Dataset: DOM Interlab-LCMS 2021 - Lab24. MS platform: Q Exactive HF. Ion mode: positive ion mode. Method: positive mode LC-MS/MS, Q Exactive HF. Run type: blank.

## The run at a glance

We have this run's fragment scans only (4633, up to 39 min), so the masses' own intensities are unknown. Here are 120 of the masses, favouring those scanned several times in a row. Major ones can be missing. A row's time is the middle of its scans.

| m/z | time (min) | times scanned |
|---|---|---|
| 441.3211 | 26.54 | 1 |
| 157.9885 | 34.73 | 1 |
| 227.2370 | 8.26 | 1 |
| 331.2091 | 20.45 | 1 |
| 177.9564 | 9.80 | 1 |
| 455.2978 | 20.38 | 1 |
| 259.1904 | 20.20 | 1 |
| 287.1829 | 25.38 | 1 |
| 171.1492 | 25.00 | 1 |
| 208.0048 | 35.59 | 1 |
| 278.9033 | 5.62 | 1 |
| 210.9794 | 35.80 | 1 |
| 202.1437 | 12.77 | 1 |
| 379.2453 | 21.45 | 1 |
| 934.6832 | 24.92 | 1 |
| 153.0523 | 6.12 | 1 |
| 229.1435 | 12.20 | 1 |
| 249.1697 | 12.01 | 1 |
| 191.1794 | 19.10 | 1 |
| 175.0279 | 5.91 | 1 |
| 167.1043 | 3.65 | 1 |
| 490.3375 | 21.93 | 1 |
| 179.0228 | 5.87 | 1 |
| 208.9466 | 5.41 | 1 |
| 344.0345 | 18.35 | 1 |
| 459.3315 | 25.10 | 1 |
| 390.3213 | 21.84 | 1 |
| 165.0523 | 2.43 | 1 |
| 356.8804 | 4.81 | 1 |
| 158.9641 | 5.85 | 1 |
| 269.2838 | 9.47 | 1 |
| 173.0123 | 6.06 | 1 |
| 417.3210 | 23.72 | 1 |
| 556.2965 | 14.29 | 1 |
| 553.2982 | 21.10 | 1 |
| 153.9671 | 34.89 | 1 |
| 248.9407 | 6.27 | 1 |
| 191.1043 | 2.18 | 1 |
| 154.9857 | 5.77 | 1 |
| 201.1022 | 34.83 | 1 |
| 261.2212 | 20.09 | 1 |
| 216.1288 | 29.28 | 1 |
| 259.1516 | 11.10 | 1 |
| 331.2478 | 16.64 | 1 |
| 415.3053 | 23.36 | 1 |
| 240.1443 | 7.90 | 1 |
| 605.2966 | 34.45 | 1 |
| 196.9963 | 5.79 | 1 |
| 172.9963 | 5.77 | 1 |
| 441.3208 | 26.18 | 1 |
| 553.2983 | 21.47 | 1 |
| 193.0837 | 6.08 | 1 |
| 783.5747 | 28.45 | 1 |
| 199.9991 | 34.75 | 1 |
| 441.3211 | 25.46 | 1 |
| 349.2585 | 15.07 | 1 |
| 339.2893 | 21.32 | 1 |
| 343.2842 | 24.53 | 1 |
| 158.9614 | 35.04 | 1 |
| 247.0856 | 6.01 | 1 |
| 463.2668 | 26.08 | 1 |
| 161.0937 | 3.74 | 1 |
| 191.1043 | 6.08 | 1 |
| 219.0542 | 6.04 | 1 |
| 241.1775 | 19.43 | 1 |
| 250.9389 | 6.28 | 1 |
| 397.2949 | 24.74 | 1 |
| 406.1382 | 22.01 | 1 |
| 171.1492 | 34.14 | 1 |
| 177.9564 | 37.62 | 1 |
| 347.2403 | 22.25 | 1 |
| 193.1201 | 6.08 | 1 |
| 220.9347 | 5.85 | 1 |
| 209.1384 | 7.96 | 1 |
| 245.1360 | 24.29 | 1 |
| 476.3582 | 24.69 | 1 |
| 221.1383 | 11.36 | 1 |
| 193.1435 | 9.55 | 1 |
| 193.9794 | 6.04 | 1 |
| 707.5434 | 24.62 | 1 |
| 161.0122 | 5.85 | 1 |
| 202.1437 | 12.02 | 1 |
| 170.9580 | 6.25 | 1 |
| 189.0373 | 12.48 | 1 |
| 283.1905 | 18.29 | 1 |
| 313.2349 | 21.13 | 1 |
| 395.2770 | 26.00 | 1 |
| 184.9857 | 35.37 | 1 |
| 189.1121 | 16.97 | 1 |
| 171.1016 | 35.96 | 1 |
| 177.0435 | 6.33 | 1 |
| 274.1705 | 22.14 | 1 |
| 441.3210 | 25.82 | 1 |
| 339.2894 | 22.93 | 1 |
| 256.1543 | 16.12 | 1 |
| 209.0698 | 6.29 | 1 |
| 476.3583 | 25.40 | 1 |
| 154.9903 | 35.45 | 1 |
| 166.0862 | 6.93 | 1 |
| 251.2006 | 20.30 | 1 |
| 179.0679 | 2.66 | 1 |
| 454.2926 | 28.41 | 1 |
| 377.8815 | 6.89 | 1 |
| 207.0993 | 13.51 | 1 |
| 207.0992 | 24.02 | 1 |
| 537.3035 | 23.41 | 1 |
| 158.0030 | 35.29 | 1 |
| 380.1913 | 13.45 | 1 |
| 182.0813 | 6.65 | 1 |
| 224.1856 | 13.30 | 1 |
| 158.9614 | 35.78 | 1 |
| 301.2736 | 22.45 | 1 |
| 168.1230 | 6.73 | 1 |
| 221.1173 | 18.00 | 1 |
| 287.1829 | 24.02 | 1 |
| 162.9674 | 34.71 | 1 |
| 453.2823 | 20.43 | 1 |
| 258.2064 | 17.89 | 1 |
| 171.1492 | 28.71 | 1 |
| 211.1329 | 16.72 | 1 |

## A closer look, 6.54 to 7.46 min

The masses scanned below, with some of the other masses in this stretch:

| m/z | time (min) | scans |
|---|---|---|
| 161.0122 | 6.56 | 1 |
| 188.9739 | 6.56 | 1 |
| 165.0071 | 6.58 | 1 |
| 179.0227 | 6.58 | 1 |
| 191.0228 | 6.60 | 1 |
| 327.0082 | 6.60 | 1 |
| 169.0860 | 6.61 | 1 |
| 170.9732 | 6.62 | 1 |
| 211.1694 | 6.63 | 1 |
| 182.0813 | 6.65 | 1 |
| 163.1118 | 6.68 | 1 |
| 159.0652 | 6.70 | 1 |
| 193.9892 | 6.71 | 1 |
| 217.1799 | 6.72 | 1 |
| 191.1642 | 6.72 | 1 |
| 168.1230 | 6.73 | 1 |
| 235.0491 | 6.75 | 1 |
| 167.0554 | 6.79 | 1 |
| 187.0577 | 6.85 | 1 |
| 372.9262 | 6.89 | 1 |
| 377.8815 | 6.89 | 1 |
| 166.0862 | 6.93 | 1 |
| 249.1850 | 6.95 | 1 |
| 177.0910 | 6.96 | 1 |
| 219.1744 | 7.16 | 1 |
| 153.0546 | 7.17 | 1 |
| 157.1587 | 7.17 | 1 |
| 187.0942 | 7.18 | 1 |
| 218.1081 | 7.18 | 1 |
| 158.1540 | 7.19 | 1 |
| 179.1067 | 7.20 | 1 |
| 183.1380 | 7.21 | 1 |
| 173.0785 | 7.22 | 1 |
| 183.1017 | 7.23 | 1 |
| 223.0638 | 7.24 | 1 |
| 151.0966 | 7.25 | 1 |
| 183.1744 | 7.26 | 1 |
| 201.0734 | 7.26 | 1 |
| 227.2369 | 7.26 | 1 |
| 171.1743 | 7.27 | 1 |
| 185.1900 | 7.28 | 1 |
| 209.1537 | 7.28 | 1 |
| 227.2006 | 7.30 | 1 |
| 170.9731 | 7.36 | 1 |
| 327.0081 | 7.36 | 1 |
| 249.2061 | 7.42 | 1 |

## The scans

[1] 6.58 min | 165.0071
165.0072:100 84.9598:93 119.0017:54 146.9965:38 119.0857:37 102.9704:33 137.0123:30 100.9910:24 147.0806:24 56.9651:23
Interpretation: Likely calcium adduct ion: CaC3H9O5+.

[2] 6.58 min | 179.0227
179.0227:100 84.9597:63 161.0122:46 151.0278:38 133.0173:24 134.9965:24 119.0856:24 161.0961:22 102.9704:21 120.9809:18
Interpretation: Likely calcium adduct ion: CaC4H11O5+.

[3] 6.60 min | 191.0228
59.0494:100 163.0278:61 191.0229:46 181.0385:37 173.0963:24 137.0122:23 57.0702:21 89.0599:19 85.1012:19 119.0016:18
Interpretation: Likely calcium adduct ion: CaC5H11O5+.

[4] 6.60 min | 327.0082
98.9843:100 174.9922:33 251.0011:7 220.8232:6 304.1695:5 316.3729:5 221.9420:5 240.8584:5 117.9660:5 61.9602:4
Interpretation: Tentative composition C9H19Cl3O4P+. The call may need more than this one scan.

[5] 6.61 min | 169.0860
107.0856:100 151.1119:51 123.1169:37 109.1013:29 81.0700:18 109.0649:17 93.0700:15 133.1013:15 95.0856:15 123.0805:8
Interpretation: C9H13O3+; most likely C9H12O3 as [M+H]+. No structure assigned.
Peaks:
  81.0700 = C6H9+ loss of C3H4O3
  93.0700 = C7H9+ loss of C2H4O3
  95.0856 = C7H11+ loss of C2H2O3
  107.0856 = C8H11+ loss of CH2O3
  109.0649 = C7H9O+ loss of C2H4O2
  123.0805 = C8H11O+ loss of CH2O2

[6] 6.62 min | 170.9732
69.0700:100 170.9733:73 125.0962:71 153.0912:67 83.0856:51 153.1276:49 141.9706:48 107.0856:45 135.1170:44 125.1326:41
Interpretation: Not annotated.

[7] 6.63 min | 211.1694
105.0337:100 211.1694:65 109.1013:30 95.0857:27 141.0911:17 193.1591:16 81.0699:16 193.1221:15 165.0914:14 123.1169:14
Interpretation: Composition C13H23O2+; not identified further.
Peaks:
  81.0699 = C6H9+
  95.0857 = C7H11+
  109.1013 = C8H13+
  123.1169 = C9H15+ loss of C4H8O2
  141.0911 = C8H13O2+ loss of C5H10
  193.1591 = C13H21O+ loss of H2O
  211.1694 = C13H23O2+ precursor

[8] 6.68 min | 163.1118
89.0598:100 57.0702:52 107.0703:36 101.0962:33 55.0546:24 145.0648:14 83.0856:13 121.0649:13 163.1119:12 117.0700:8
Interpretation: Composition C11H15O+; not identified further.

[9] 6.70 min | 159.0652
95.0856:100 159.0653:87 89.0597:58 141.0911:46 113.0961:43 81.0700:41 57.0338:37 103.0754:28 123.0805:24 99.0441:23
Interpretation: Composition C7H11O4+; not identified further. May be an in-source fragment.
Peaks:
  57.0338 = C3H5O+
  81.0700 = C6H9+ loss of CH2O4
  89.0597 = C4H9O2+ loss of C3H2O2
  99.0441 = C5H7O2+ loss of C2H4O2
  103.0754 = C5H11O2+ loss of C2O2
  159.0653 = C7H11O4+ precursor

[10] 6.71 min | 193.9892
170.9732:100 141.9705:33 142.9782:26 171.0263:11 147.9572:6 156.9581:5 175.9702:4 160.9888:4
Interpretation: Likely inorganic or metal-containing ion.

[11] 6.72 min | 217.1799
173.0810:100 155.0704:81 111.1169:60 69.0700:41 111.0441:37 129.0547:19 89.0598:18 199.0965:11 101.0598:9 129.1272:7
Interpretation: C12H25O3+; most likely C12H24O3 as [M+H]+. No structure assigned.

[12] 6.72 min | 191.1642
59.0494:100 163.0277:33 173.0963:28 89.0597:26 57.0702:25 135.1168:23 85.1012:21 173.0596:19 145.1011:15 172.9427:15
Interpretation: C10H23O3+; most likely C10H22O3 as [M+H]+. No structure assigned.

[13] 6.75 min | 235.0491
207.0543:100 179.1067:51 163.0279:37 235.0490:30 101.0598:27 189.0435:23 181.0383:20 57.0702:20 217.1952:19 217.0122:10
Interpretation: Likely metal adduct ion.

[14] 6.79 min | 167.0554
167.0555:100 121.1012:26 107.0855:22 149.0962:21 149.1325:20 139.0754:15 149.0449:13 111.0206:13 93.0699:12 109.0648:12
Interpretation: Precursor loses H2O to 149.0449. By mass alone: 149.0449 C5H9O5+.

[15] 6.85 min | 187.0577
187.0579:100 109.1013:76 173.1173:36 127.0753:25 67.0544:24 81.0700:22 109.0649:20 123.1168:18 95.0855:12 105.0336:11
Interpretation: Tentative composition C6H12NaO5+. The call may need more than this one scan. Some main peaks are unassigned, so the spectrum may be mixed.

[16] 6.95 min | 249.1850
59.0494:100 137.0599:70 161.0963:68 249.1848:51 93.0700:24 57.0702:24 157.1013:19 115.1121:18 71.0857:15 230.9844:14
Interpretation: C16H25O2+; most likely C16H24O2 as [M+H]+. No structure assigned.
Peaks:
  57.0702 = C4H9+
  59.0494 = C3H7O+
  71.0857 = C5H11+
  93.0700 = C7H9+
  115.1121 = C7H15O+
  137.0599 = C8H9O2+
  161.0963 = C11H13O+ loss of C5H12O
  249.1848 = C16H25O2+ precursor

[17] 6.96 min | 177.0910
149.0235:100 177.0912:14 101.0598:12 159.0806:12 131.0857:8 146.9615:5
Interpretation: Composition C11H13O2+; not identified further. Some main peaks are unassigned, so the spectrum may be mixed.

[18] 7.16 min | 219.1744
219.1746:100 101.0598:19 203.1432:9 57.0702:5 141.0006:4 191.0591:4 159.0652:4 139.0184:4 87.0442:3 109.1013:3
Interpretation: Tentative composition C15H23O+.

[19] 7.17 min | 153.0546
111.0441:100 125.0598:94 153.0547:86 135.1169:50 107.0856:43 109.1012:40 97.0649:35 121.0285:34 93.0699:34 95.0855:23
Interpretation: C8H9O3+; most likely C8H8O3 as [M+H]+. No structure assigned.
Peaks:
  97.0649 = C6H9O+ loss of C2O2
  111.0441 = C6H7O2+ loss of C2H2O
  121.0285 = C7H5O2+ loss of CH4O
  125.0598 = C7H9O2+ loss of CO
  153.0547 = C8H9O3+ precursor

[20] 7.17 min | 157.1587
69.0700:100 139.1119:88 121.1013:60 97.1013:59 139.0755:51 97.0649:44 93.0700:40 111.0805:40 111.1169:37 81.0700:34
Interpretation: C10H21O+; most likely C10H20O as [M+H]+. No structure assigned.

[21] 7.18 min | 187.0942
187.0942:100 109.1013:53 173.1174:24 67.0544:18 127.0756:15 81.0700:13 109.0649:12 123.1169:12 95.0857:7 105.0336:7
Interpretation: Unknown.

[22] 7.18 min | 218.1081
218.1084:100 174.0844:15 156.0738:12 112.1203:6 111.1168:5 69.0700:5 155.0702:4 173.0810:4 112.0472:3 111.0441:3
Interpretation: No annotation.

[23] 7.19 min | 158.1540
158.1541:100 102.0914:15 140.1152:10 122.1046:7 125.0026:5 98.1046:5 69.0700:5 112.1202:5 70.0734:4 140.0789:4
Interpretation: C9H20NO+; most likely C9H19NO as [M+H]+. No structure assigned.

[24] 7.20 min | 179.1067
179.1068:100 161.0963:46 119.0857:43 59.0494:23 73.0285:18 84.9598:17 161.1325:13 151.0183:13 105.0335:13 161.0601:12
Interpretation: C11H15O2+; most likely C11H14O2 as [M+H]+. No structure assigned.
Peaks:
  59.0494 = C3H7O+
  73.0285 = C3H5O2+
  105.0335 = C7H5O+ loss of C4H10O
  119.0857 = C9H11+ loss of C2H4O2
  161.0963 = C11H13O+ loss of H2O
  179.1068 = C11H15O2+ precursor

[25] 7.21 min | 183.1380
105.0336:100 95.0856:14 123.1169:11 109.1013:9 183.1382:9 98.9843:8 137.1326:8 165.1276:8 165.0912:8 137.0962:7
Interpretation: C11H19O2+; most likely C11H18O2 as [M+H]+. No structure assigned. Some main peaks are unassigned, so the spectrum may be mixed.

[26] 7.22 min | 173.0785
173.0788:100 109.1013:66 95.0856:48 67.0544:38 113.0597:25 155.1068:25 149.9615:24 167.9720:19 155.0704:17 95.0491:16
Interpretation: C6H14NaO4+; most likely C6H14O4 as [M+Na]+. No structure assigned.

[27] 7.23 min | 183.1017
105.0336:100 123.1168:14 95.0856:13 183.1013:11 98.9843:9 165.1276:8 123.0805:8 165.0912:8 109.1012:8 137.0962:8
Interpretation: C10H15O3+; most likely C10H14O3 as [M+H]+. No structure assigned.
Peaks:
  95.0856 = C7H11+ loss of C3H4O3
  105.0336 = C7H5O+
  109.1012 = C8H13+ loss of C2H2O3
  123.0805 = C8H11O+ loss of C2H4O2
  137.0962 = C9H13O+ loss of CH2O2
  165.0912 = C10H13O2+ loss of H2O
  183.1013 = C10H15O3+ precursor

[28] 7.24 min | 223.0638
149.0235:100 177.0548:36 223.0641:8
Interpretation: Likely calcium adduct ion: CaC10H15O3+.

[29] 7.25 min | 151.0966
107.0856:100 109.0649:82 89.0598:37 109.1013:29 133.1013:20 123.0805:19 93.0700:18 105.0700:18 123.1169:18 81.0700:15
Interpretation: C6H15O4+; most likely C6H14O4 as [M+H]+. No structure assigned. Some main peaks are unassigned, so the spectrum may be mixed.

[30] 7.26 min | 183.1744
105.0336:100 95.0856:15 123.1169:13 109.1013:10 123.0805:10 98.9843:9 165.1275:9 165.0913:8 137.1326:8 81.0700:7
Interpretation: C12H23O+; most likely C12H22O as [M+H]+. No structure assigned.

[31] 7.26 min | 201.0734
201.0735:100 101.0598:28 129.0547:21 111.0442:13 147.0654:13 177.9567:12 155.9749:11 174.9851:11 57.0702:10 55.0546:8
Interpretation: Tentative composition C7H14NaO5+. The call may need more than this one scan.
Peaks:
  55.0546 = C4H7+
  57.0702 = C4H9+
  101.0598 = C5H9O2+
  111.0442 = C6H7O2+
  129.0547 = C6H9O3+
  147.0654 = C6H11O4+ loss of CH3NaO
  201.0735 = C7H14NaO5+ precursor

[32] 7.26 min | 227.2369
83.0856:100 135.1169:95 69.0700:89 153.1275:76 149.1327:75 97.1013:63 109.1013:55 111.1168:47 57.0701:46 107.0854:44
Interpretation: C15H31O+; most likely C15H30O as [M+H]+. No structure assigned.

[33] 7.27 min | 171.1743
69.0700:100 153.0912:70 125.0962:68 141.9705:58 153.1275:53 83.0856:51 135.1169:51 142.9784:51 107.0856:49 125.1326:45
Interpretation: C11H23O+; most likely C11H22O as [M+H]+. No structure assigned. Some main peaks are unassigned, so the spectrum may be mixed.

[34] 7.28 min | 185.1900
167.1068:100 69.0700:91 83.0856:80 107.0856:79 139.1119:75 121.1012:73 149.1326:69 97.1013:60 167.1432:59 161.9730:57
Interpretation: C12H25O+; most likely C12H24O as [M+H]+. No structure assigned.

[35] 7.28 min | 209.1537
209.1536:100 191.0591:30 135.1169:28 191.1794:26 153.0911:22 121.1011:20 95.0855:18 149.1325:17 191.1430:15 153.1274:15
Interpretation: Composition C13H21O2+; not identified further.
Peaks:
  95.0855 = C7H11+
  121.1011 = C9H13+ loss of C4H8O2
  135.1169 = C10H15+ loss of C3H6O2
  149.1325 = C11H17+ loss of C2H4O2
  153.0911 = C9H13O2+ loss of C4H8
  153.1274 = C10H17O+ loss of C3H4O
  191.1430 = C13H19O+ loss of H2O
  209.1536 = C13H21O2+ precursor

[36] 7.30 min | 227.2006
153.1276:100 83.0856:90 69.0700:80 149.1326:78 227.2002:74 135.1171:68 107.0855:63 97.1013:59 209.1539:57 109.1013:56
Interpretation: C14H27O2+; most likely C14H26O2 as [M+H]+. No structure assigned.
Peaks:
  69.0700 = C5H9+
  83.0856 = C6H11+
  97.1013 = C7H13+
  107.0855 = C8H11+
  109.1013 = C8H13+
  149.1326 = C11H17+
  153.1276 = C10H17O+ loss of C4H10O
  227.2002 = C14H27O2+ precursor

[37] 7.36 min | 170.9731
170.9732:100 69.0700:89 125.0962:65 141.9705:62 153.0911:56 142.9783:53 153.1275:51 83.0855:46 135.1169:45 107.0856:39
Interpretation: Precursor loses CO to 142.9783.

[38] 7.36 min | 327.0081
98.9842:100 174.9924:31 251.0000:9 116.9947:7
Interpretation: Tentative composition C9H19Cl3O4P+.

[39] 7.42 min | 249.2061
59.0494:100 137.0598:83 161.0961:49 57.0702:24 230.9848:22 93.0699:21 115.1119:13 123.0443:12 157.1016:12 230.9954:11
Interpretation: C13H29O4+; most likely C13H28O4 as [M+H]+. No structure assigned.

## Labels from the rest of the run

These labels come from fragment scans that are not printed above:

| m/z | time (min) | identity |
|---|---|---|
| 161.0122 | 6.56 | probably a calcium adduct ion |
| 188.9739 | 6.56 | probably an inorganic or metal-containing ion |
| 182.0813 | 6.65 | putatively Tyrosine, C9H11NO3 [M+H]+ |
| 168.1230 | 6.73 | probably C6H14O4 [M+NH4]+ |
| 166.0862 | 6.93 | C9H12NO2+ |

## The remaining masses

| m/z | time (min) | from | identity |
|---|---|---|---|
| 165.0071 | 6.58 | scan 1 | probably a calcium adduct ion |
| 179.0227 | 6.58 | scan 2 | probably a calcium adduct ion |
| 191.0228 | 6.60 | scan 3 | probably a calcium adduct ion |
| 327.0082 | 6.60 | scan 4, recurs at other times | tentatively C9H19Cl3O4P+ (perhaps background, or a peak's tail) |
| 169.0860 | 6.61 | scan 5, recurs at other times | probably C9H12O3 [M+H]+ (perhaps background, or a peak's tail) |
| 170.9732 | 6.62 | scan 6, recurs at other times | unlabelled (perhaps background, or a peak's tail) |
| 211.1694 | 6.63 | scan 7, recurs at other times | C13H23O2+ (perhaps background, or a peak's tail) |
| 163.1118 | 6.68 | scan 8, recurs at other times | probably C11H15O+ (perhaps background, or a peak's tail) |
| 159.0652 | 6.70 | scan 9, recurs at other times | C7H11O4+ (perhaps background, or a peak's tail) |
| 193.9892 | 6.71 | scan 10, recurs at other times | probably an inorganic or metal-containing ion (perhaps background, or a peak's tail) |
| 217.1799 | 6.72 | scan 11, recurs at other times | probably C12H24O3 [M+H]+ (perhaps background, or a peak's tail) |
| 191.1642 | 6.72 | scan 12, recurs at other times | probably C10H22O3 [M+H]+ (perhaps background, or a peak's tail) |
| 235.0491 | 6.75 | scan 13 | probably a metal adduct ion |
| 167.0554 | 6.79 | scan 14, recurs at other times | unlabelled (perhaps background, or a peak's tail) |
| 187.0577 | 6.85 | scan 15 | tentatively C6H12NaO5+ (the spectrum may be mixed) |
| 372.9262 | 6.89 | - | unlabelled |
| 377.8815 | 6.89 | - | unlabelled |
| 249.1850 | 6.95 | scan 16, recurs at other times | probably C16H24O2 [M+H]+ (perhaps background, or a peak's tail) |
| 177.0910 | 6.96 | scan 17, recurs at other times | probably C11H13O2+ (the spectrum may be mixed) (perhaps background, or a peak's tail) |
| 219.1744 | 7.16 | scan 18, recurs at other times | tentatively C15H23O+ (perhaps background, or a peak's tail) |
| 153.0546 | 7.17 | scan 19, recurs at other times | probably C8H8O3 [M+H]+ (perhaps background, or a peak's tail) |
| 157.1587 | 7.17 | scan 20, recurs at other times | probably C10H20O [M+H]+ (perhaps background, or a peak's tail) |
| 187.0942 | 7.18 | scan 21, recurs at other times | unlabelled (perhaps background, or a peak's tail) |
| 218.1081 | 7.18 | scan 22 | unlabelled |
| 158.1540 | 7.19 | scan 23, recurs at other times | probably C9H19NO [M+H]+ (perhaps background, or a peak's tail) |
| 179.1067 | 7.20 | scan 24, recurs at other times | probably C11H14O2 [M+H]+ (perhaps background, or a peak's tail) |
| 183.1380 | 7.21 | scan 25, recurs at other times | probably C11H18O2 [M+H]+ (the spectrum may be mixed) (perhaps background, or a peak's tail) |
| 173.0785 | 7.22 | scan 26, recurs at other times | probably C6H14O4 [M+Na]+ (perhaps background, or a peak's tail) |
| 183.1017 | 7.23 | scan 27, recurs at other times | probably C10H14O3 [M+H]+ (perhaps background, or a peak's tail) |
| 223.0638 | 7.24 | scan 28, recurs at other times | probably a calcium adduct ion (perhaps background, or a peak's tail) |
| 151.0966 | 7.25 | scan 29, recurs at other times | probably C6H14O4 [M+H]+ (the spectrum may be mixed) (perhaps background, or a peak's tail) |
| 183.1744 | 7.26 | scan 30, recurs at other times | probably C12H22O [M+H]+ (perhaps background, or a peak's tail) |
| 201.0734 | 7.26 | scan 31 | tentatively C7H14NaO5+ |
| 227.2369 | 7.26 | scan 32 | probably C15H30O [M+H]+ |
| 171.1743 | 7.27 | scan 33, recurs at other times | probably C11H22O [M+H]+ (the spectrum may be mixed) (perhaps background, or a peak's tail) |
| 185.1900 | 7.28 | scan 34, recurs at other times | probably C12H24O [M+H]+ (perhaps background, or a peak's tail) |
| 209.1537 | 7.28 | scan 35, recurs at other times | C13H21O2+ (perhaps background, or a peak's tail) |
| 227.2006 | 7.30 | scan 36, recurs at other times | probably C14H26O2 [M+H]+ (perhaps background, or a peak's tail) |
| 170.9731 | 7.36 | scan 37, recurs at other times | unlabelled (perhaps background, or a peak's tail) |
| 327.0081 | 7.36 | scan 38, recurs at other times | tentatively C9H19Cl3O4P+ (perhaps background, or a peak's tail) |
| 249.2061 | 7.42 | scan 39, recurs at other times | probably C13H28O4 [M+H]+ (perhaps background, or a peak's tail) |